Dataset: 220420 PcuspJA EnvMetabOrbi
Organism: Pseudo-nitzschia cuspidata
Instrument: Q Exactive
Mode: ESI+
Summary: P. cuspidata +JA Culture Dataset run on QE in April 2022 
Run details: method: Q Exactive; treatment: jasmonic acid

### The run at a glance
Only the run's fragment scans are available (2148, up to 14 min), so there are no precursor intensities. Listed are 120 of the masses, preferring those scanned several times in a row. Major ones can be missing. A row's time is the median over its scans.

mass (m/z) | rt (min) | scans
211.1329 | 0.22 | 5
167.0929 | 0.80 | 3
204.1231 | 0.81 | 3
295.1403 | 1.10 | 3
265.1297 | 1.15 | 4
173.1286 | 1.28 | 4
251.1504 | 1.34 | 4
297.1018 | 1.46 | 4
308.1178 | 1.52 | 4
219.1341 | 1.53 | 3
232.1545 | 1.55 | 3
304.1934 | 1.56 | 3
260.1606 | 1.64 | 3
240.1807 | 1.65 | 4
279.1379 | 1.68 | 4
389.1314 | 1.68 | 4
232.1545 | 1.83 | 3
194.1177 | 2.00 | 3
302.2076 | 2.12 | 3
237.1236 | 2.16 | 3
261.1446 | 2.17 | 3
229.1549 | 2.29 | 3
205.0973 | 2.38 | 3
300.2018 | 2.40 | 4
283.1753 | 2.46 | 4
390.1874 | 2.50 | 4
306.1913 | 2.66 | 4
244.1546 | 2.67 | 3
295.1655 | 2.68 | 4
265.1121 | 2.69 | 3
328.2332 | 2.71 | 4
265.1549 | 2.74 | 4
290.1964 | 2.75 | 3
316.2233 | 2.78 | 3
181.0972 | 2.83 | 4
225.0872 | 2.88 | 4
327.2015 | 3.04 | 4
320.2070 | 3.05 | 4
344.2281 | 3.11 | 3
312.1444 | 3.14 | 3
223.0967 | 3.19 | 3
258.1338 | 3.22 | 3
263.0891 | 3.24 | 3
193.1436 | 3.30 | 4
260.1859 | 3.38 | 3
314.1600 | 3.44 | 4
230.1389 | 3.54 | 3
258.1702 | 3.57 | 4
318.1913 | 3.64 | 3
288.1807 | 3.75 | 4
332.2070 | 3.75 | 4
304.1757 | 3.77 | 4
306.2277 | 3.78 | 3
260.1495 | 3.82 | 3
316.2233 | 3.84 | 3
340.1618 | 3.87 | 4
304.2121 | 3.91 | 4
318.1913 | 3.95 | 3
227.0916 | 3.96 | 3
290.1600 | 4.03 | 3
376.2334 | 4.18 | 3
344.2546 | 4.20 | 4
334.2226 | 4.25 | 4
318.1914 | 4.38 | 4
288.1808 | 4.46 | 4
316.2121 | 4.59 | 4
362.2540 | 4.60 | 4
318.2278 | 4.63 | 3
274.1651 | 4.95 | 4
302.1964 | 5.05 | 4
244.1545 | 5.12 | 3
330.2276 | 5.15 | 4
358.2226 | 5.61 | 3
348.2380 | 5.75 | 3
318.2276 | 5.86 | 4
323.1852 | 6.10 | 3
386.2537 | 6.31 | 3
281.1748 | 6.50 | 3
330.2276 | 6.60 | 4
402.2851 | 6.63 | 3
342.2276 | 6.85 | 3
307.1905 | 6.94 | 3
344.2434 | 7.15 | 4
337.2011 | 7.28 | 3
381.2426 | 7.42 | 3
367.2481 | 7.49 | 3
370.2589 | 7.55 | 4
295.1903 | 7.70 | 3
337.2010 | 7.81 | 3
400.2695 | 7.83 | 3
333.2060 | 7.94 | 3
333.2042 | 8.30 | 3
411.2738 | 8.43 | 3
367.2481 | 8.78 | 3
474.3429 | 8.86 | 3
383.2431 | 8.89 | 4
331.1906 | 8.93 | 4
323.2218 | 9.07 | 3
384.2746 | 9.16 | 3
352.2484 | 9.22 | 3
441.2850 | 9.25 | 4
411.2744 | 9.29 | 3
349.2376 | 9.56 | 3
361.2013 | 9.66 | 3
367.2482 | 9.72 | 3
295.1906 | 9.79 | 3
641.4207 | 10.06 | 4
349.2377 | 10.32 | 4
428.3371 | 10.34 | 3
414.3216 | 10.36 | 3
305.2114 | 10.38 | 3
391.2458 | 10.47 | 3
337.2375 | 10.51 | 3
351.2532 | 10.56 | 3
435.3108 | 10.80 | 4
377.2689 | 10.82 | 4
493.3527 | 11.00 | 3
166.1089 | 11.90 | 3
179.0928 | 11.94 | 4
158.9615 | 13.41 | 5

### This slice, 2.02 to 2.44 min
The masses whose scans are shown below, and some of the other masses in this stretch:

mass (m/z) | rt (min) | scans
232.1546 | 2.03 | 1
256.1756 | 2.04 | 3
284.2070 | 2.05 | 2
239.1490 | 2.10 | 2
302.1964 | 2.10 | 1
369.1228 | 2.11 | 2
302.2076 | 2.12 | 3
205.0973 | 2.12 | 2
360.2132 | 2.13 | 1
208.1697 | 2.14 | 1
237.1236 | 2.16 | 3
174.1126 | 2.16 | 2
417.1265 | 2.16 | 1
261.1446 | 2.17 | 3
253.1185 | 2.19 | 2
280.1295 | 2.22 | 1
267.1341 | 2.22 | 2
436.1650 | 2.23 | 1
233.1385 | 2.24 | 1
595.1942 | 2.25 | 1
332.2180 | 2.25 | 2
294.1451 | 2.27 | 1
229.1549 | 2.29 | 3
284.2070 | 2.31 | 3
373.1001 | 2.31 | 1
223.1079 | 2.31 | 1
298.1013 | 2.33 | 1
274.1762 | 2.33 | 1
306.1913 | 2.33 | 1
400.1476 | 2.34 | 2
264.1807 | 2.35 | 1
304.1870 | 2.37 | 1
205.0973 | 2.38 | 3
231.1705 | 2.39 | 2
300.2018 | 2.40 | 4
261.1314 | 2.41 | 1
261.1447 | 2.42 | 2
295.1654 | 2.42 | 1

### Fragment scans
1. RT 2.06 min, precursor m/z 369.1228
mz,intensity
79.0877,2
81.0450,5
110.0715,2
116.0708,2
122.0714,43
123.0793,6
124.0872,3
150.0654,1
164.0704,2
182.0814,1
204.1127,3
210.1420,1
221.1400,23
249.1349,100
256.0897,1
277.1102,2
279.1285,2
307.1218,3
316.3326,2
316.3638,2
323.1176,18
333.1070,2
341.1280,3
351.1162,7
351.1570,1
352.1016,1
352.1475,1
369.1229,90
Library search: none. Candidate ion formulas, none certain: C15H21N4O5S+, score 0.61. If right, neutral C15H20N4O5S, [M+H]+. Assuming C15H21N4O5S+: fragment formulas: 323.1176 C14H19N4O3S+, 249.1349 C12H17N4O2+, 221.1400 C11H17N4O+, 122.0714 C6H8N3+, 81.0450 C4H5N2+. Mass differences fit CH2O2 to 323.1176.

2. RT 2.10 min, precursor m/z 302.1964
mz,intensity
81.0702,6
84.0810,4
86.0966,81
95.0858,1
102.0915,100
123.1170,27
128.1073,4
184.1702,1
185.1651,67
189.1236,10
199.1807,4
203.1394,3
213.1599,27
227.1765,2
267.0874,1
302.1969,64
Best ion formula, uncertain: C15H28NO5+. Confidence 0.74.
Peaks: 81.0702: C6H9+; 84.0810: C5H10N+; 86.0966: C5H12N+; 102.0915: C5H12NO+; 123.1170: C9H15+; 302.1969: C15H28NO5+ precursor
Candidates for C15H27NO5 [M+H]+, with the chance of each: CC1(C)CC(OC(=O)CCC(=O)O)CC(C)(C)N1CCO (0.18); CCON1C(C)(C)CC(OC(=O)CCC(=O)O)CC1(C)C (0.05); other (0.77)

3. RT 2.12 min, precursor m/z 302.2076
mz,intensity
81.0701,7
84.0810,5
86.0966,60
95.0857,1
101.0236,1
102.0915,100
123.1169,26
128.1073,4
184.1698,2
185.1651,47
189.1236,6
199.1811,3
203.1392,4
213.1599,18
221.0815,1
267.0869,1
Likely formula C14H27N3O4 ([M+H]+, ion C14H28N3O4+). Confidence 0.99. Likely class: Polypeptides.
Peaks: 81.0701: C6H9+; 84.0810: C5H10N+; 86.0966: C5H12N+; 102.0915: C5H12NO+; 123.1169: C9H15+; 128.1073: C7H14NO+; 185.1651: C10H21N2O+; 189.1236: C8H17N2O3+; 213.1599: C11H21N2O2+ (C3H7NO2 lost)

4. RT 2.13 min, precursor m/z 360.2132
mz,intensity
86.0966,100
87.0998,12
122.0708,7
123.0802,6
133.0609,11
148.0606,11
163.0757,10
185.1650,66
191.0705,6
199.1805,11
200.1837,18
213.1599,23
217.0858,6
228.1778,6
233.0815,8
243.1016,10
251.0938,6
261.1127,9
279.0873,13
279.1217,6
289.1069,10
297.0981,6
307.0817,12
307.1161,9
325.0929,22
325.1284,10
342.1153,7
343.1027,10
Likely formula C16H29N3O6 ([M+H]+, ion C16H30N3O6+). Confidence 0.83.
Peaks: 86.0966: C5H12N+; 122.0708: C6H8N3+; 133.0609: C4H9N2O3+; 148.0606: C5H10NO4+; 163.0757: C10H11O2+; 185.1650: C10H21N2O+; 191.0705: C11H11O3+; 199.1805: C11H23N2O+; 213.1599: C11H21N2O2+; 217.0858: C13H13O3+
Candidates for C16H29N3O6 [M+H]+, with the chance of each: Ile-Val-Glu, CCC(C)C(N)C(=O)NC(C(=O)NC(CCC(=O)O)C(=O)O)C(C)C (0.14); Leu-Val-Glu, CC(C)CC(N)C(=O)NC(C(=O)NC(CCC(=O)O)C(=O)O)C(C)C (0.09); Val-Ile-Glu, CCC(C)C(NC(=O)C(N)C(C)C)C(=O)NC(CCC(=O)O)C(=O)O (0.06); Val-Leu-Glu, CC(C)CC(NC(=O)C(N)C(C)C)C(=O)NC(CCC(=O)O)C(=O)O (0.05); other (0.66)

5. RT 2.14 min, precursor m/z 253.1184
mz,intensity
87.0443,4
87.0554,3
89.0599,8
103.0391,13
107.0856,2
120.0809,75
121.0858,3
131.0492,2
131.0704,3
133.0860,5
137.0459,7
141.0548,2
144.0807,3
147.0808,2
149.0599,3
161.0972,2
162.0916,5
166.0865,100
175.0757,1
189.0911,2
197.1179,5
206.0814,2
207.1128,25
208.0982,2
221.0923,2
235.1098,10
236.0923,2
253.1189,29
Likely Ser-phe, NC(CO)C(=O)NC(Cc1ccccc1)C(=O)O or a close isomer (C12H16N2O4, [M+H]+). Confidence 0.89. Likely class: Carboxylic acids and derivatives.
Peaks: 89.0599: C4H9O2+; 103.0391: C4H7O3+; 120.0809: C8H10N+; 162.0916: C10H12NO+ (C2H5NO3 lost); 166.0865: C9H12NO2+ (C3H5NO2 lost); 197.1179: C11H17O3+ (CN2O lost); 207.1128: C11H15N2O2+ (CH2O2 lost); 253.1189: C12H17N2O4+ precursor

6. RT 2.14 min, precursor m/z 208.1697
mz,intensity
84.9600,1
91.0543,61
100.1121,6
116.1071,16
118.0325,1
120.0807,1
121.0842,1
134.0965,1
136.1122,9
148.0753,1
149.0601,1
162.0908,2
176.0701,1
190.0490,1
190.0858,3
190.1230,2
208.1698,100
The ion is C13H22NO+. Confidence 1.00. Likely class: Benzene and substituted derivatives.
Peaks: 91.0543: C7H7+; 100.1121: C6H14N+; 116.1071: C6H14NO+ (C7H8 lost); 136.1122: C9H14N+ (C4H8O lost); 208.1698: C13H22NO+ precursor
Candidates for C13H22NO [M]+, with the chance of each: C[N+](C)(CCCCO)Cc1ccccc1 (in silico) (0.14); CCC(O)C[N+](C)(C)Cc1ccccc1 (in silico) (0.08); other (0.78)

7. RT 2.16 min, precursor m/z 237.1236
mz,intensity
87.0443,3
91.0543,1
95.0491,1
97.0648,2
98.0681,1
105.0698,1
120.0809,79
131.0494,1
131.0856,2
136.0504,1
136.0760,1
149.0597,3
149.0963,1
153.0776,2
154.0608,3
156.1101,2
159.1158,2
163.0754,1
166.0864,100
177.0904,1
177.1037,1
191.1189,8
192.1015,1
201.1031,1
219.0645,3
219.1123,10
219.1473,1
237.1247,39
Likely formula C12H16N2O3 ([M+H]+, ion C12H17N2O3+). Confidence 0.98. Likely class: Carboxylic acids and derivatives.
Peaks: 120.0809: C8H10N+; 166.0864: C9H12NO2+ (C3H5NO lost); 191.1189: C11H15N2O+ (CH2O2 lost); 219.1123: C12H15N2O2+ (H2O lost); 237.1247: C12H17N2O3+ precursor
Candidates for C12H16N2O3 [M+H]+, with the chance of each: Ala-phe, CC(N)C(=O)NC(Cc1ccccc1)C(=O)O (0.30); other (0.70)

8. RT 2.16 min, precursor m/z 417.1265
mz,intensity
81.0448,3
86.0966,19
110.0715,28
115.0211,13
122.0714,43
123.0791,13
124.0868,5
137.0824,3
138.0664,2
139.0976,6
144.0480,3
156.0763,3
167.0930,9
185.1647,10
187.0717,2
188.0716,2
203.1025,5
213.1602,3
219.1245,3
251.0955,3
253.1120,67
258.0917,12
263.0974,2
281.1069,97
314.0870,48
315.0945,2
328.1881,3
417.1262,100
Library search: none. Candidate ion formulas, none certain: C16H25N4O5S2+, score 0.16. By mass alone: 167.0930 C7H11N4O+, 139.0976 C6H11N4+, 122.0714 C6H8N3+, 110.0715 C5H8N3+, 86.0966 C5H12N+. Often a marker: 110.0715 (histidine immonium), 86.0966 (leucine or isoleucine immonium); isomers are possible.

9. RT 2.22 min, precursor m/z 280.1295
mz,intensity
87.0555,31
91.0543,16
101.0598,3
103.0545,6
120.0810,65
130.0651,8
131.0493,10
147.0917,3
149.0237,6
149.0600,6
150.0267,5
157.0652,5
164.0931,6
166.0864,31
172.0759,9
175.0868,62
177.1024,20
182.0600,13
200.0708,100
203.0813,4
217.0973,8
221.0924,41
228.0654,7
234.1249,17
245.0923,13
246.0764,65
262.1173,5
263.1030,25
C13H17N3O4, seen as [M+H]+. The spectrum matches asparaginyl-phenylalanine, NC(=O)CC(N)C(=O)NC(Cc1ccccc1)C(=O)O (MSI level 2). Class: Carboxylic acids and derivatives.
Peaks: 87.0555: C3H7N2O+; 91.0543: C7H7+ benzyl/tropylium; 103.0545: C8H7+; 120.0810: C8H10N+ phenylalanine immonium; 130.0651: C9H8N+; 131.0493: C9H7O+; 149.0237: C8H5O3+; 149.0600: C9H9O2+; 157.0652: C11H9O+; 166.0864: C9H12NO2+; 172.0759: C11H10NO+; 175.0868: C10H11N2O+; 177.1024: C10H13N2O+; 182.0600: C12H8NO+; 200.0708: C12H10NO2+; 203.0813: C11H11N2O2+ (C2H7NO2 lost); 217.0973: C12H13N2O2+ (CH5NO2 lost); 221.0924: C11H13N2O3+ (C2H5NO lost); 234.1249: C12H16N3O2+ (CH2O2 lost); 245.0923: C13H13N2O3+ (H2O + NH3 lost); 263.1030: C13H15N2O4+ (NH3 lost)

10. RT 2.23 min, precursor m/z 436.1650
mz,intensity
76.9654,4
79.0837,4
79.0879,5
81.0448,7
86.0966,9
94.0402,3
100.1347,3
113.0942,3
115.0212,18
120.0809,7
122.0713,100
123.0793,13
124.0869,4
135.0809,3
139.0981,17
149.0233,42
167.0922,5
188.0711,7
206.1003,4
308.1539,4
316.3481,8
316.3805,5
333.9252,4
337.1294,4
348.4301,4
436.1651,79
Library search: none. Candidate ion formulas, none certain: C19H26N5O5S+, score 0.33. By mass alone: 139.0981 C6H11N4+, 122.0713 C6H8N3+, 120.0809 C8H10N+, 86.0966 C5H12N+, 81.0448 C4H5N2+.

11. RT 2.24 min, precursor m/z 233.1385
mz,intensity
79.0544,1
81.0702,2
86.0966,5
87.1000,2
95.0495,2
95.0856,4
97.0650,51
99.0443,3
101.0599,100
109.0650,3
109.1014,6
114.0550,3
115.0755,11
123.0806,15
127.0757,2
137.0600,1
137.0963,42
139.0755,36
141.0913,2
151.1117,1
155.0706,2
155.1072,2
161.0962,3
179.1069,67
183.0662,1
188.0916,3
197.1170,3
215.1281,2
Likely formula C11H20O5 ([M+H]+, ion C11H21O5+). Confidence 0.87.
Peaks: 95.0856: C7H11+; 97.0650: C6H9O+; 101.0599: C5H9O2+; 109.1014: C8H13+; 115.0755: C6H11O2+; 139.0755: C8H11O2+; 179.1069: C11H15O2+ (3 H2O lost)
Candidates for C11H20O5 [M+H]+, with the chance of each: CC1CCC2(O1)OC(CCO)CC(O)C2O (0.27); 2-(2-hydroxyethyl)-1,7-dioxaspiro[5.5]undecane-4,5-diol, OCCC1CC(O)C(O)C2(CCCCO2)O1 (0.03); other (0.70)

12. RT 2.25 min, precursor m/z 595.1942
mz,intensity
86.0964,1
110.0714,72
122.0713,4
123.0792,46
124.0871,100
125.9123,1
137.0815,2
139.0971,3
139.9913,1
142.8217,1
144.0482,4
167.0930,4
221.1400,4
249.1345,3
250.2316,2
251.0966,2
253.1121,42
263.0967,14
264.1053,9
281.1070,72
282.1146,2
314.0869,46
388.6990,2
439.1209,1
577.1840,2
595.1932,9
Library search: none. No confident formula. By mass alone: 124.0871 C6H10N3+, 110.0714 C5H8N3+. Often a marker: 110.0714 (histidine immonium); isomers are possible.

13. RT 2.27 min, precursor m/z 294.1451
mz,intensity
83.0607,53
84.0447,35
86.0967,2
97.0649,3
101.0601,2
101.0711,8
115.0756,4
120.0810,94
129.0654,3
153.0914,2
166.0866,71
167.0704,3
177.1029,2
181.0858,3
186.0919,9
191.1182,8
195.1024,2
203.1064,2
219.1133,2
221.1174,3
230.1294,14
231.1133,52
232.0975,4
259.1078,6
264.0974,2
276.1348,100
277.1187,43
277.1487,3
Tentatively Gln-Phe, NC(=O)CCC(N)C(=O)NC(Cc1ccccc1)C(=O)O or a related isomer (C14H19N3O4, [M+H]+). Confidence 0.68. Likely class: Carboxylic acids and derivatives.
Peaks: 83.0607: C4H7N2+; 84.0447: C4H6NO+; 101.0711: C4H9N2O+; 115.0756: C6H11O2+; 120.0810: C8H10N+; 166.0866: C9H12NO2+; 186.0919: C12H12NO+; 191.1182: C11H15N2O+; 230.1294: C13H16N3O+ (CH2O2 + H2O lost); 231.1133: C13H15N2O2+ (CH5NO2 lost); 232.0975: C13H14NO3+ (CH6N2O lost); 259.1078: C14H15N2O3+ (H2O + NH3 lost); 276.1348: C14H18N3O3+ (H2O lost); 277.1187: C14H17N2O4+ (NH3 lost)

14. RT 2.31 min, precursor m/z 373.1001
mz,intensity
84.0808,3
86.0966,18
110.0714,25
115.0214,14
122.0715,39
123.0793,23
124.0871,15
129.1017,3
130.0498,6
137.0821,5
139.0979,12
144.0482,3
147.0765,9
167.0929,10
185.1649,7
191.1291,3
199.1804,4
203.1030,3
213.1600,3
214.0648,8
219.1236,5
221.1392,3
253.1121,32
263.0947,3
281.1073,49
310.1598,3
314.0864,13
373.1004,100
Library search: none. Candidate ion formulas, none certain: C14H21N4O4S2+, score 0.25. By mass alone: 167.0929 C7H11N4O+, 147.0765 C5H11N2O3+, 139.0979 C6H11N4+, 137.0821 C6H9N4+, 130.0498 C5H8NO3+, 124.0871 C6H10N3+, 122.0715 C6H8N3+, 110.0714 C5H8N3+, 86.0966 C5H12N+, 84.0808 C5H10N+. Often a marker: 110.0714 (histidine immonium), 86.0966 (leucine or isoleucine immonium); isomers are possible.

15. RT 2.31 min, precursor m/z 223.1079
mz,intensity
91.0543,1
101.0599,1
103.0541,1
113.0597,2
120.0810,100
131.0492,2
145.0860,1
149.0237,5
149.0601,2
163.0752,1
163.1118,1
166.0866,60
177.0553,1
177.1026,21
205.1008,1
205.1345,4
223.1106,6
Level 2: Glycyl-L-phenylalanine | C11H14N2O3 | [M+H]+ | NCC(=O)NC(Cc1ccccc1)C(=O)O. Compound class: Carboxylic acids and derivatives.
Peaks: 103.0541: C8H7+; 120.0810: C8H10N+ phenylalanine immonium; 131.0492: C9H7O+ (C2H8N2O2 lost); 149.0601: C9H9O2+ (C2H6N2O lost); 166.0866: C9H12NO2+ (C2H3NO lost); 177.1026: C10H13N2O+ (CH2O2 lost); 223.1106: C11H15N2O3+ precursor

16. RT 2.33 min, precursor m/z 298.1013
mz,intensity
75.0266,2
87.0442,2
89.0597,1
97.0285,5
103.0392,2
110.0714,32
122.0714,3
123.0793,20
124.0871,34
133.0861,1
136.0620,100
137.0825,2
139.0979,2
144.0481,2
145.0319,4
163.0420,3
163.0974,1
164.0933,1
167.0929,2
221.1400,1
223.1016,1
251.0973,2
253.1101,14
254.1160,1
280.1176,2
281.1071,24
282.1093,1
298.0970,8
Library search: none. No confident formula. By mass alone: 136.0620 C5H6N5+, 124.0871 C6H10N3+, 110.0714 C5H8N3+. Often a marker: 136.0620 (protonated adenine), 110.0714 (histidine immonium); isomers are possible.

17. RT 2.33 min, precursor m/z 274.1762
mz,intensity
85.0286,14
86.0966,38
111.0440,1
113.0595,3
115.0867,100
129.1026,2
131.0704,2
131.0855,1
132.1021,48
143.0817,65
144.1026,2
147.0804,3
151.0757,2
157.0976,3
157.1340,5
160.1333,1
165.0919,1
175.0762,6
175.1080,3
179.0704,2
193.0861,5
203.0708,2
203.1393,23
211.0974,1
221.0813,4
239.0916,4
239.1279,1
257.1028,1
Likely formula C12H23N3O4 ([M+H]+, ion C12H24N3O4+). Confidence 0.98.
Peaks: 85.0286: C4H5O2+; 86.0966: C5H12N+; 115.0867: C5H11N2O+; 132.1021: C6H14NO2+; 143.0817: C6H11N2O2+; 157.1340: C8H17N2O+; 203.1393: C9H19N2O3+ (C3H5NO lost)
Candidates for C12H23N3O4 [M+H]+, with the chance of each: Ala-Ala-Leu, CC(C)CC(NC(=O)C(C)NC(=O)C(C)N)C(=O)O (0.19); Ala-Ala-Ile, CCC(C)C(NC(=O)C(C)NC(=O)C(C)N)C(=O)O (0.14); other (0.67)

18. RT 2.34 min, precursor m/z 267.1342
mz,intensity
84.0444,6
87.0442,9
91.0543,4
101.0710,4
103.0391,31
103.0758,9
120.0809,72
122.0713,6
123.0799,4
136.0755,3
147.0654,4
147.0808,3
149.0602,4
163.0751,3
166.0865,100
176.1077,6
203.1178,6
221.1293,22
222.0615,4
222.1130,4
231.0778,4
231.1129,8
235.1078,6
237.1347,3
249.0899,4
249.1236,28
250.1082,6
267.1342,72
Likely H-Thr-Phe-OH, CC(O)C(N)C(=O)NC(Cc1ccccc1)C(=O)O or a close isomer (C13H18N2O4, [M+H]+). Confidence 0.81. Likely class: Carboxylic acids and derivatives.
Peaks: 84.0444: C4H6NO+; 87.0442: C4H7O2+; 101.0710: C4H9N2O+; 103.0391: C4H7O3+; 103.0758: C5H11O2+; 120.0809: C8H10N+; 166.0865: C9H12NO2+; 176.1077: C11H14NO+ (C2H5NO3 lost); 203.1178: C12H15N2O+ (CH2O2 + H2O lost); 221.1293: C12H17N2O2+ (CH2O2 lost); 231.1129: C13H15N2O2+ (2 H2O lost); 235.1078: C12H15N2O3+ (CH4O lost); 249.1236: C13H17N2O3+ (H2O lost); 250.1082: C13H16NO4+ (NH3 lost); 267.1342: C13H19N2O4+ precursor

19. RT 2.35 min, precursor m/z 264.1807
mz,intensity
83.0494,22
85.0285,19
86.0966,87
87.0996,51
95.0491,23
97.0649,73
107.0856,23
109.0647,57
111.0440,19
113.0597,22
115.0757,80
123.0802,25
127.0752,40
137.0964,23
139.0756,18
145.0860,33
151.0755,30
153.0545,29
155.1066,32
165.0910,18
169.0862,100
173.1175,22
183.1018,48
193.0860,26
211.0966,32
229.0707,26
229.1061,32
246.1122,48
Best ion formula, uncertain: C12H26NO5+. Confidence 0.77.
Peaks: 83.0494: C5H7O+; 85.0285: C4H5O2+; 95.0491: C6H7O+; 97.0649: C6H9O+; 107.0856: C8H11+; 109.0647: C7H9O+; 111.0440: C6H7O2+; 113.0597: C6H9O2+; 115.0757: C6H11O2+; 127.0752: C7H11O2+; 139.0756: C8H11O2+; 145.0860: C7H13O3+; 151.0755: C9H11O2+; 155.1066: C9H15O2+; 165.0910: C10H13O2+; 169.0862: C9H13O3+; 173.1175: C9H17O3+ (C3H9NO2 lost); 183.1018: C10H15O3+

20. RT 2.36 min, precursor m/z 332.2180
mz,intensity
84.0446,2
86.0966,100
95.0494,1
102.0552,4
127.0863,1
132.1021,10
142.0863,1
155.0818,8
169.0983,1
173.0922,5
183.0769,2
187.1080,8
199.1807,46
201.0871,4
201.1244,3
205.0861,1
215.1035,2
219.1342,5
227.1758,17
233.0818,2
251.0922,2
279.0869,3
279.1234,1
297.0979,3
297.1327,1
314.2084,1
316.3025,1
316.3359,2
Likely formula C15H29N3O5 ([M+H]+, ion C15H30N3O5+). Confidence 0.96. Likely class: Polypeptides.
Peaks: 86.0966: C5H12N+; 132.1021: C6H14NO2+; 155.0818: C7H11N2O2+; 173.0922: C7H13N2O3+; 187.1080: C8H15N2O3+; 199.1807: C11H23N2O+; 201.0871: C8H13N2O4+; 219.1342: C9H19N2O4+; 227.1758: C12H23N2O2+
Candidates for C15H29N3O5 [M+H]+, with the chance of each: Ile-Ile-Ser, CCC(C)C(N)C(=O)NC(C(=O)NC(CO)C(=O)O)C(C)CC (0.09); Ile-Leu-Ser, CCC(C)C(N)C(=O)NC(CC(C)C)C(=O)NC(CO)C(=O)O (0.08); Leu-Ile-Ser, CCC(C)C(NC(=O)C(N)CC(C)C)C(=O)NC(CO)C(=O)O (0.07); Leu-Leu-Ser, CC(C)CC(N)C(=O)NC(CC(C)C)C(=O)NC(CO)C(=O)O (0.05); other (0.71)

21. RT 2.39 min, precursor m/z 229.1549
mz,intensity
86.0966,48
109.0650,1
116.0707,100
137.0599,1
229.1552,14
Likely formula C11H20N2O3 ([M+H]+, ion C11H21N2O3+). Confidence 0.99. Likely class: Carboxylic acids and derivatives.
Peaks: 86.0966: C5H12N+; 116.0707: C5H10NO2+; 229.1552: C11H21N2O3+ precursor
Candidates for C11H20N2O3 [M+H]+, with the chance of each: Leucylproline, CC(C)CC(N)C(=O)N1CCCC1C(=O)O (0.06); H-Ile-Pro-OH, CCC(C)C(N)C(=O)N1CCCC1C(=O)O (0.06); other (0.88)

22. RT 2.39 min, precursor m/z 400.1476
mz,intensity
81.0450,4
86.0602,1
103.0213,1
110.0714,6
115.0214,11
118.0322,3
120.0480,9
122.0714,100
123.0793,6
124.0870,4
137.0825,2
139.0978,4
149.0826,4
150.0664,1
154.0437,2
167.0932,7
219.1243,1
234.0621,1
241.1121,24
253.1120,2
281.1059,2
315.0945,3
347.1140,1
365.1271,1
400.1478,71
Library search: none. No confident formula. By mass alone: 167.0932 C7H11N4O+, 122.0714 C6H8N3+, 110.0714 C5H8N3+.

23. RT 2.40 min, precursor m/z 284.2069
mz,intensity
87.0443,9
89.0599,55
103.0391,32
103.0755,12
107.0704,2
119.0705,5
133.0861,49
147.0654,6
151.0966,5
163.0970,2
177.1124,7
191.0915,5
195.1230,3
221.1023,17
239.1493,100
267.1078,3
Likely formula C12H26O6 ([M+NH4]+, ion C12H30NO6+). Confidence 0.90.
Peaks: 87.0443: C4H7O2+; 89.0599: C4H9O2+; 103.0391: C4H7O3+; 103.0755: C5H11O2+; 119.0705: C5H11O3+; 147.0654: C6H11O4+; 151.0966: C6H15O4+; 239.1493: C10H23O6+ (C2H7N lost)

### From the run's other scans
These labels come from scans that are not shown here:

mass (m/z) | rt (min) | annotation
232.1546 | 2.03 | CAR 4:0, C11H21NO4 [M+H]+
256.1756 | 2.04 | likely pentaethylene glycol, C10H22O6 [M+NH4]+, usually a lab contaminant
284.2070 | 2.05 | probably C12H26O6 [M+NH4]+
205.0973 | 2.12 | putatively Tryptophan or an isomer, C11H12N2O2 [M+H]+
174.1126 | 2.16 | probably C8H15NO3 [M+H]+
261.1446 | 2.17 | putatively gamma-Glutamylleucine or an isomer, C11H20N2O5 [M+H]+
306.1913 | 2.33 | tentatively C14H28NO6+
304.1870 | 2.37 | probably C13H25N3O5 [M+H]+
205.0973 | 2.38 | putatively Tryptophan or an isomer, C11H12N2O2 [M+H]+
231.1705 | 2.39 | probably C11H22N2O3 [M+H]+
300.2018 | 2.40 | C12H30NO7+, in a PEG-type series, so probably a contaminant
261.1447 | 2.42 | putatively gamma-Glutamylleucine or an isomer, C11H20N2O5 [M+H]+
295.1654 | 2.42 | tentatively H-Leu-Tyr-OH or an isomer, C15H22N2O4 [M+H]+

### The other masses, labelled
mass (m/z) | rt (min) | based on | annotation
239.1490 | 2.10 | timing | probably [M+H]+ of the molecule that gives 256.1756 (likely pentaethylene glycol), usually a lab contaminant
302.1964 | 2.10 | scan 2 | tentatively C15H28NO5+
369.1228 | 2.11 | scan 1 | unknown
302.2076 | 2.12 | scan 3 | probably C14H27N3O4 [M+H]+
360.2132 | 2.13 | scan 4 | probably C16H29N3O6 [M+H]+
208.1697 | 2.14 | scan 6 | C13H22NO+
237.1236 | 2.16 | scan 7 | probably C12H16N2O3 [M+H]+
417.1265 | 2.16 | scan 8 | unknown
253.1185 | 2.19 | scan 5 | likely Ser-phe or an isomer, C12H16N2O4 [M+H]+
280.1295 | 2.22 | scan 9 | putatively asparaginyl-phenylalanine, C13H17N3O4 [M+H]+
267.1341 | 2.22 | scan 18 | likely H-Thr-Phe-OH or an isomer, C13H18N2O4 [M+H]+
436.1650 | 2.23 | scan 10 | unknown
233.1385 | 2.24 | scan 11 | probably C11H20O5 [M+H]+
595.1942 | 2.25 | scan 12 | unknown
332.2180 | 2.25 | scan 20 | probably C15H29N3O5 [M+H]+
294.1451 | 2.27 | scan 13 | tentatively Gln-Phe or an isomer, C14H19N3O4 [M+H]+
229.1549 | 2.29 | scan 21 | probably C11H20N2O3 [M+H]+
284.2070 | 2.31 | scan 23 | probably C12H26O6 [M+NH4]+
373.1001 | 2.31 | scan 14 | unknown
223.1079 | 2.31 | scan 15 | putatively Glycyl-L-phenylalanine, C11H14N2O3 [M+H]+
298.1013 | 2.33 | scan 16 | unknown
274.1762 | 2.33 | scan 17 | probably C12H23N3O4 [M+H]+
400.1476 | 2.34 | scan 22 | unknown
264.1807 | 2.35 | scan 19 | tentatively C12H26NO5+
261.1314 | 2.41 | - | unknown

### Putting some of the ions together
- At 2.04 min, 2 masses probably come from one molecule, likely pentaethylene glycol (C10H22O6), usually a lab contaminant: 256.1756 [M+NH4]+ and 239.1490 [M+H]+.